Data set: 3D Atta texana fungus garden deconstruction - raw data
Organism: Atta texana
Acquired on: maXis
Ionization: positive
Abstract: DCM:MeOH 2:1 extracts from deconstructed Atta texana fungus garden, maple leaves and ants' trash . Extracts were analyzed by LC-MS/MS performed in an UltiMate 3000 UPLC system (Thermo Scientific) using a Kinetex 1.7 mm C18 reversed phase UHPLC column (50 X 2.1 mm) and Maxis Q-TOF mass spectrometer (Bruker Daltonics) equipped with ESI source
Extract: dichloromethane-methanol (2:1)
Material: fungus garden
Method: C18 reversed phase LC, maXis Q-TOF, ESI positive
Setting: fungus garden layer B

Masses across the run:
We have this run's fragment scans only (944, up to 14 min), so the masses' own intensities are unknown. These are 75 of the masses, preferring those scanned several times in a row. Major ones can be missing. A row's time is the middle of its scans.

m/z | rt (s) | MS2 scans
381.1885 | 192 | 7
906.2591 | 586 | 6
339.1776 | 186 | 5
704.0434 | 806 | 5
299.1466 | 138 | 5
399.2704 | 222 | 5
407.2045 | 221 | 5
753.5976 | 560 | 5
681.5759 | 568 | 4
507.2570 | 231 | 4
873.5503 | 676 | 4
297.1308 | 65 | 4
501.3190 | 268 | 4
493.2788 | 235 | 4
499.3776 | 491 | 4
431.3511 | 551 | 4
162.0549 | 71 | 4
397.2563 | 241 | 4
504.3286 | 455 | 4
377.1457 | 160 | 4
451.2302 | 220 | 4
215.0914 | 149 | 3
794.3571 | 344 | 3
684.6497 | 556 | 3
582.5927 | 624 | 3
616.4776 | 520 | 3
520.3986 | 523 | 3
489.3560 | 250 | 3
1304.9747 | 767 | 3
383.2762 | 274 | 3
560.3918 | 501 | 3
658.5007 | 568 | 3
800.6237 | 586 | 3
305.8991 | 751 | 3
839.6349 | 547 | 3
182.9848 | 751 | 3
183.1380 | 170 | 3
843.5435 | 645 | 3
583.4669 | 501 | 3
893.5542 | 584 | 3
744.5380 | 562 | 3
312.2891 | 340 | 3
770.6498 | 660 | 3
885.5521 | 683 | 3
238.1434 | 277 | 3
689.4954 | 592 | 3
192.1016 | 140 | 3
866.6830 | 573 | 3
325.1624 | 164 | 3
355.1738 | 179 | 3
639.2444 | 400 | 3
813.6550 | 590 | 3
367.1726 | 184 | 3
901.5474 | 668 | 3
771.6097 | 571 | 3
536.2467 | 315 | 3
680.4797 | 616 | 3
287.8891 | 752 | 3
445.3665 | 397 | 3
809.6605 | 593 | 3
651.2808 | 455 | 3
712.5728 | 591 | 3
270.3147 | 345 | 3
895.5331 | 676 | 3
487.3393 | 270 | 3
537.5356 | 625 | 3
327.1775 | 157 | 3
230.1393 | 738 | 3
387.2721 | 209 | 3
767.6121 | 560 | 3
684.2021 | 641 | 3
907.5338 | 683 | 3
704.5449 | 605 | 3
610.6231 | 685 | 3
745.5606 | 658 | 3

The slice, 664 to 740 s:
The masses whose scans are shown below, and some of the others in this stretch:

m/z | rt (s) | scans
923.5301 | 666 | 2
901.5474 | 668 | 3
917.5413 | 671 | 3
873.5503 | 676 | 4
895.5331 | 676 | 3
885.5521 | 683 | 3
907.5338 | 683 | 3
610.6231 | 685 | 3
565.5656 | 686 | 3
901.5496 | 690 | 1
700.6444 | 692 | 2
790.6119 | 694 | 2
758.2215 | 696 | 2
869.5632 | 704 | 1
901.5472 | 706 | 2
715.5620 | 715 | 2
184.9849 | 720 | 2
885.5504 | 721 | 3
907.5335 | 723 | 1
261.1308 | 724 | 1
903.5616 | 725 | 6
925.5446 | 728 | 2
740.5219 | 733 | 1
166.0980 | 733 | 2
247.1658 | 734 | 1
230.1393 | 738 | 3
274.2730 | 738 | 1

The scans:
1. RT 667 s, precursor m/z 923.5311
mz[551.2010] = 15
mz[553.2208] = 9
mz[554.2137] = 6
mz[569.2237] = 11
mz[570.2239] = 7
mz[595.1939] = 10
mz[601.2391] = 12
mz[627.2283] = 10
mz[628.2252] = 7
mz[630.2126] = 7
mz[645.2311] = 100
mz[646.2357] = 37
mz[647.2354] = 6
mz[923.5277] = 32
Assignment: Best ion formula, uncertain: C55H72N4NaO7+.
Fragment ions: 923.5277 C55H72N4NaO7+ (precursor); 601.2391 C34H34N4NaO5+; 595.1939 C34H28N4NaO5+; 569.2237 C31H34N2NaO7+; 554.2137 C31H33NNaO7+; 551.2010 C32H32NaO7+

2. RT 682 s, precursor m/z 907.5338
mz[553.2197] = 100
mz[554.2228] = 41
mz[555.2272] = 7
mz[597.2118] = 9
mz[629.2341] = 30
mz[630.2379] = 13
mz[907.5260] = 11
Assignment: Best ion formula, uncertain: C55H72N4NaO6+.
Chance of each structure for C55H72N4O6 [M+Na]+: Pheophytin-b, C=Cc1c(C)c2cc3nc(c4c5[nH]c(cc6nc(cc1[nH]2)C(C=O)=C6CC)c(C)c5C(=O)C4C(=O)OC)C(CCC(=O)OCC=C(C)CCCC(C)CCCC(C)CCCC(C)C)C3C 0.13; something else 0.87
Fragment ions: 907.5260 C55H72N4NaO6+ (precursor); 629.2341 C35H34N4NaO6+; 597.2118 C34H30N4NaO5+; 553.2197 C33H30N4NaO3+

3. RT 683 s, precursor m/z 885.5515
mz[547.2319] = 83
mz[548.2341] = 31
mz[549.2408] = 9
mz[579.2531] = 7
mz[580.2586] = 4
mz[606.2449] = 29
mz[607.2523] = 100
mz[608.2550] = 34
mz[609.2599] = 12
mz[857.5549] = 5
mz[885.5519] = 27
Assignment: C55H73N4O6+; most likely C55H72N4O6 as [M+H]+. No structure assigned.
Fragment ions: 885.5519 C55H73N4O6+ (precursor); 857.5549 C54H73N4O5+ loss of CO; 607.2523 C35H35N4O6+; 606.2449 C35H34N4O6+•; 547.2319 C33H31N4O4+

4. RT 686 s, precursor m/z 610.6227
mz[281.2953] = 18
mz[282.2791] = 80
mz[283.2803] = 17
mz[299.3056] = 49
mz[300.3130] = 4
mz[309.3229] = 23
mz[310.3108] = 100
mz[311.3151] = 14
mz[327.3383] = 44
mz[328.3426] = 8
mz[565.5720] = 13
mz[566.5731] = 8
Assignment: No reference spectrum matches. Ranked ion formulas (unconfirmed): C38H80N3O2+ 0.41.

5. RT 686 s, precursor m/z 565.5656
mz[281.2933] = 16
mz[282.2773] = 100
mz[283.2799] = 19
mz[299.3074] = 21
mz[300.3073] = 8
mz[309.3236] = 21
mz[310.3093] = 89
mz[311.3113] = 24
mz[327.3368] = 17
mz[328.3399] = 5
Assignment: Ion formula C36H73N2O2+; adduct and structure open. A better scan would help confirm this.

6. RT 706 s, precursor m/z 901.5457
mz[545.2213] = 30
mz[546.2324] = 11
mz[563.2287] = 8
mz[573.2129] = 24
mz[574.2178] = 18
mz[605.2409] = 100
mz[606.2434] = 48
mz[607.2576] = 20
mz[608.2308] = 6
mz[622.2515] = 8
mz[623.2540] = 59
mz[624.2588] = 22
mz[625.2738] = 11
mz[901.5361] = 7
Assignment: C55H73N4O7+; most likely C55H72N4O7 as [M+H]+. No structure assigned.
Chance of each structure for C55H72N4O7 [M+H]+: C=Cc1c(C)c2cc3nc(c4c5[nH]c(cc6nc(cc1[nH]2)C(C=O)=C6CC)c(C)c5C(=O)C4(O)C(=O)OC)C(CCC(=O)OCC=C(C)CCCC(C)CCCC(C)CCCC(C)C)C3C 0.52; something else 0.48
Fragment ions: 901.5361 C55H73N4O7+ (precursor); 622.2515 C36H36N3O7+; 607.2576 C35H35N4O6+; 605.2409 C35H33N4O6+; 574.2178 C34H30N4O5+•; 573.2129 C34H29N4O5+; 563.2287 C33H31N4O5+; 545.2213 C35H31NO5+•

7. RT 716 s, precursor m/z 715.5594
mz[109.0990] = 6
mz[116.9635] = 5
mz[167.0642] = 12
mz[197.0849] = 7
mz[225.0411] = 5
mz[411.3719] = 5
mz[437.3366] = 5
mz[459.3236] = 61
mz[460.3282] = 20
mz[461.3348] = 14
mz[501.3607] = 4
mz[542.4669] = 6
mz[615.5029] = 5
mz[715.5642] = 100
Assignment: Best ion formula, uncertain: C46H76NaO4+.
Fragment ions: 715.5642 C46H76NaO4+ (precursor); 459.3236 C30H44NaO2+; 437.3366 C28H46NaO2+

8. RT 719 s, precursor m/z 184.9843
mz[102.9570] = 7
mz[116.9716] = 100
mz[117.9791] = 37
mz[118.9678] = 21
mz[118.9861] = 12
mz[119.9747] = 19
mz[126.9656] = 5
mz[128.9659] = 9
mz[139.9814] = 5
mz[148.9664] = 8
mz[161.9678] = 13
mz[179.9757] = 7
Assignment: Reads as inorganic or metal-containing ion.

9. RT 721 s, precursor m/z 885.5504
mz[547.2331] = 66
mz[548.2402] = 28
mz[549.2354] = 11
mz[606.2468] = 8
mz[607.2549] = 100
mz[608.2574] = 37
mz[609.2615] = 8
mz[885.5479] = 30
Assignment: C55H73N4O6+; most likely C55H72N4O6 as [M+H]+. No structure assigned. Class: Tetrapyrroles and derivatives.
Fragment ions: 885.5479 C55H73N4O6+ (precursor); 607.2549 C35H35N4O6+; 548.2402 C35H34NO5+; 547.2331 C33H31N4O4+

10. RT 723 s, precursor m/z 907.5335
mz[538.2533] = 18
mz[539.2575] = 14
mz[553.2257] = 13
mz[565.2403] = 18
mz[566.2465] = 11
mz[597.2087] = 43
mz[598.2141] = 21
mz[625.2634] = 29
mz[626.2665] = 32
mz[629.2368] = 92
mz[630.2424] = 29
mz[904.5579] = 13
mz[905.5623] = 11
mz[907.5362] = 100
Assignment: Appears at about the same time as scan 9, and the two masses fit one molecule, C55H72N4O6, as [M+H]+ there and [M+Na]+ here. The ion is then C55H72N4NaO6+.
Chance of each structure for C55H72N4O6 [M+Na]+: C=CC1=C(C)C2=NC1=CC1=NC(=C(CC)C1=CO)C=c1[nH]c3c(c1C)C(=O)C(C(=O)OC)C=3C1=NC(=C2)C(C)C1CCC(=O)OCC=C(C)CCCC(C)CCCC(C)CCCC(C)C 0.12; CCC1=C(C)C2=NC1=CC1=NC3=C(C4=NC(=CC5=NC(=C2)C(C(C)=O)=C5C)C(C)C4CCC(=O)OCC=C(C)CCCC(C)CCCC(C)CCCC(C)C)C(C(=O)OC)C(=O)C3=C1C (in silico) 0.05; C=CC1=C2C=C3N=C(C=c4[nH]c5c(c4C)C(=O)C(C(=O)OC)C=5C4=NC(=CC(=N2)C1=CO)C(C)C4CCC(=O)OCC=C(C)CCCC(C)CCCC(C)CCCC(C)C)C(CC)=C3C 0.05; something else 0.78
Fragment ions: 907.5362 C55H72N4NaO6+ (precursor); 626.2665 C39H36N3O5+; 625.2634 C38H38N2NaO5+; 597.2087 C34H30N4NaO5+; 565.2403 C31H34N4NaO5+; 553.2257 C35H29N4O3+; 538.2533 C32H37NNaO5+

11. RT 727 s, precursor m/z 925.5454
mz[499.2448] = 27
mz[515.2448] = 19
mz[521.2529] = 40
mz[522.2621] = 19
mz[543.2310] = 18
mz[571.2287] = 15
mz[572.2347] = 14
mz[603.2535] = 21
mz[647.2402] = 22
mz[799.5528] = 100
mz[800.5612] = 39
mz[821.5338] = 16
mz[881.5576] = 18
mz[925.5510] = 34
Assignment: Tentatively C=Cc1c(C)c2cc3nc(c4c5nc(cc6[nH]c(cc1[nH]2)c(C)c6CC)C(C)=C5C(=O)OC4(O)C(=O)OC)C(CCC(=O)OCC=C(C)CCCC(C)CCCC(C)CCCC(C)C)C3C or a related isomer (C55H74N4O7, [M+Na]+).
Fragment ions: 925.5510 C55H74N4NaO7+ (precursor); 881.5576 C54H74N4NaO5+ loss of CO2; 800.5612 C54H74NO4+ loss of CN3NaO3; 572.2347 C30H35N3NaO7+; 543.2310 C29H34N3NaO6+•

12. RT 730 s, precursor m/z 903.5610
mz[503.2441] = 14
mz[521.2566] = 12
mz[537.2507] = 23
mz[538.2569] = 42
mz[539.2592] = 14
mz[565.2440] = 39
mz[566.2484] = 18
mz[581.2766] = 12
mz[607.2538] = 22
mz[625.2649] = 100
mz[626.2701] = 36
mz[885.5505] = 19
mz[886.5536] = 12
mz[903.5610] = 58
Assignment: Best ion formula, uncertain: C55H75N4O7+. This spectrum alone may not be enough to confirm it.
Chance of each structure for C55H74N4O7 [M+H]+: C=Cc1c(C)c2cc3nc(c4c5nc(cc6[nH]c(cc1[nH]2)c(C)c6CC)C(C)=C5C(=O)OC4(O)C(=O)OC)C(CCC(=O)OCC=C(C)CCCC(C)CCCC(C)CCCC(C)C)C3C 0.11; something else 0.89
Fragment ions: 903.5610 C55H75N4O7+ (precursor); 885.5505 C55H73N4O6+ loss of H2O; 625.2649 C35H37N4O7+; 607.2538 C35H35N4O6+; 581.2766 C34H37N4O5+; 565.2440 C33H33N4O5+; 537.2507 C32H33N4O4+; 521.2566 C32H33N4O3+

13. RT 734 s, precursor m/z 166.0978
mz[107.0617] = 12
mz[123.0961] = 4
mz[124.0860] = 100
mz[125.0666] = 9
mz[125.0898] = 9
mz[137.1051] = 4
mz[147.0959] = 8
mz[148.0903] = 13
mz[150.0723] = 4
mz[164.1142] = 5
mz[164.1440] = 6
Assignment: C8H12N3O+; most likely C8H11N3O as [M+H]+. No structure assigned. A better scan would help confirm this.
Chance of each structure for C8H11N3O [M+H]+: N-(2,5-dimethylpyrimidin-4-yl)acetamide, CC(=O)Nc1nc(C)ncc1C (in silico) 0.07; CC(=O)Nc1cnc(C)nc1C (in silico) 0.03; CC(=O)Nc1nc(C)cnc1C (in silico) 0.03; something else 0.87
Fragment ions: 124.0860 C6H10N3+ loss of C2H2O

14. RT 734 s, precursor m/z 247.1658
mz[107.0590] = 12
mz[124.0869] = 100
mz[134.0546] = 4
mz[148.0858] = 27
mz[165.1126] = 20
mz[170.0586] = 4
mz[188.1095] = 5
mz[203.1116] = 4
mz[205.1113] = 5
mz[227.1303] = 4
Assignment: Ion formula C12H19N6+; adduct and structure open. A better scan would help confirm this.
Fragment ions: 165.1126 C8H13N4+ loss of C4H6N2; 124.0869 C6H10N3+ loss of C6H9N3

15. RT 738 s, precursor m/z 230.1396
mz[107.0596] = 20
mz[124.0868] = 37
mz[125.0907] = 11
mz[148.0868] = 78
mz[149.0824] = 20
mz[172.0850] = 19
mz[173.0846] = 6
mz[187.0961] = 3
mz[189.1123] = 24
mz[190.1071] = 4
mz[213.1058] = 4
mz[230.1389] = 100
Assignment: Ion formula C12H16N5+; adduct and structure open. A better scan would help confirm this.
Fragment ions: 230.1389 C12H16N5+ (precursor); 149.0824 C7H9N4+ loss of C5H7N; 148.0868 C8H10N3+ loss of C4H6N2; 124.0868 C6H10N3+ loss of C6H6N2; 107.0596 C6H7N2+ loss of C6H9N3

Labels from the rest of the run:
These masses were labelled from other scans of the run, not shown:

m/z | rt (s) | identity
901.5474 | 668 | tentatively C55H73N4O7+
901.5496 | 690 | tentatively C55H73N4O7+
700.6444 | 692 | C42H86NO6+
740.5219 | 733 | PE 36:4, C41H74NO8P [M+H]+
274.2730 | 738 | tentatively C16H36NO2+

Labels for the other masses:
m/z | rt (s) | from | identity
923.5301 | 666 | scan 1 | tentatively C55H72N4NaO7+
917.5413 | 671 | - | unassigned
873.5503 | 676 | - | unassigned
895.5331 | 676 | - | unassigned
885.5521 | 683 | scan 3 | probably C55H72N4O6 [M+H]+
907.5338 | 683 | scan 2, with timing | probably [M+Na]+ of the molecule that gives 885.5521 (C55H72N4O6)
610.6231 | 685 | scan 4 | unassigned
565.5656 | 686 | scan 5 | probably C36H73N2O2+
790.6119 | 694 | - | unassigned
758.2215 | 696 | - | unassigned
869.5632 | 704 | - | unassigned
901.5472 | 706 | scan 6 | probably C55H72N4O7 [M+H]+
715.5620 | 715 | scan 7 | tentatively C46H76NaO4+
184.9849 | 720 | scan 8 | probably an inorganic or metal-containing ion
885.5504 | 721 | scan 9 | probably C55H72N4O6 [M+H]+
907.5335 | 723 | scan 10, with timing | probably [M+Na]+ of the molecule that gives 885.5504 (C55H72N4O6)
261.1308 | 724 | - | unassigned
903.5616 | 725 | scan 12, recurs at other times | tentatively C55H75N4O7+ (perhaps background, or a peak's tail)
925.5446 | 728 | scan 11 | tentatively C=Cc1c(C)c2cc3nc(c4c5nc(cc6[nH]c(cc1[nH]2)c(C)c6CC)C(C)=C5C(=O)OC4(O)C(=O)OC)C(CCC(=O)OCC=C(C)CCCC(C)CCCC(C)CCCC(C)C)C3C or an isomer, C55H74N4O7 [M+Na]+
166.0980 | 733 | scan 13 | probably C8H11N3O [M+H]+
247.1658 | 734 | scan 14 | probably C12H19N6+
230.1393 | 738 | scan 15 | probably C12H16N5+

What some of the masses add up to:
- At 683 s, 2 masses probably come from one molecule, C55H72N4O6: 885.5521 [M+H]+ and 907.5338 [M+Na]+.
- At 721 s, 2 masses probably come from one molecule, C55H72N4O6: 885.5504 [M+H]+ and 907.5335 [M+Na]+.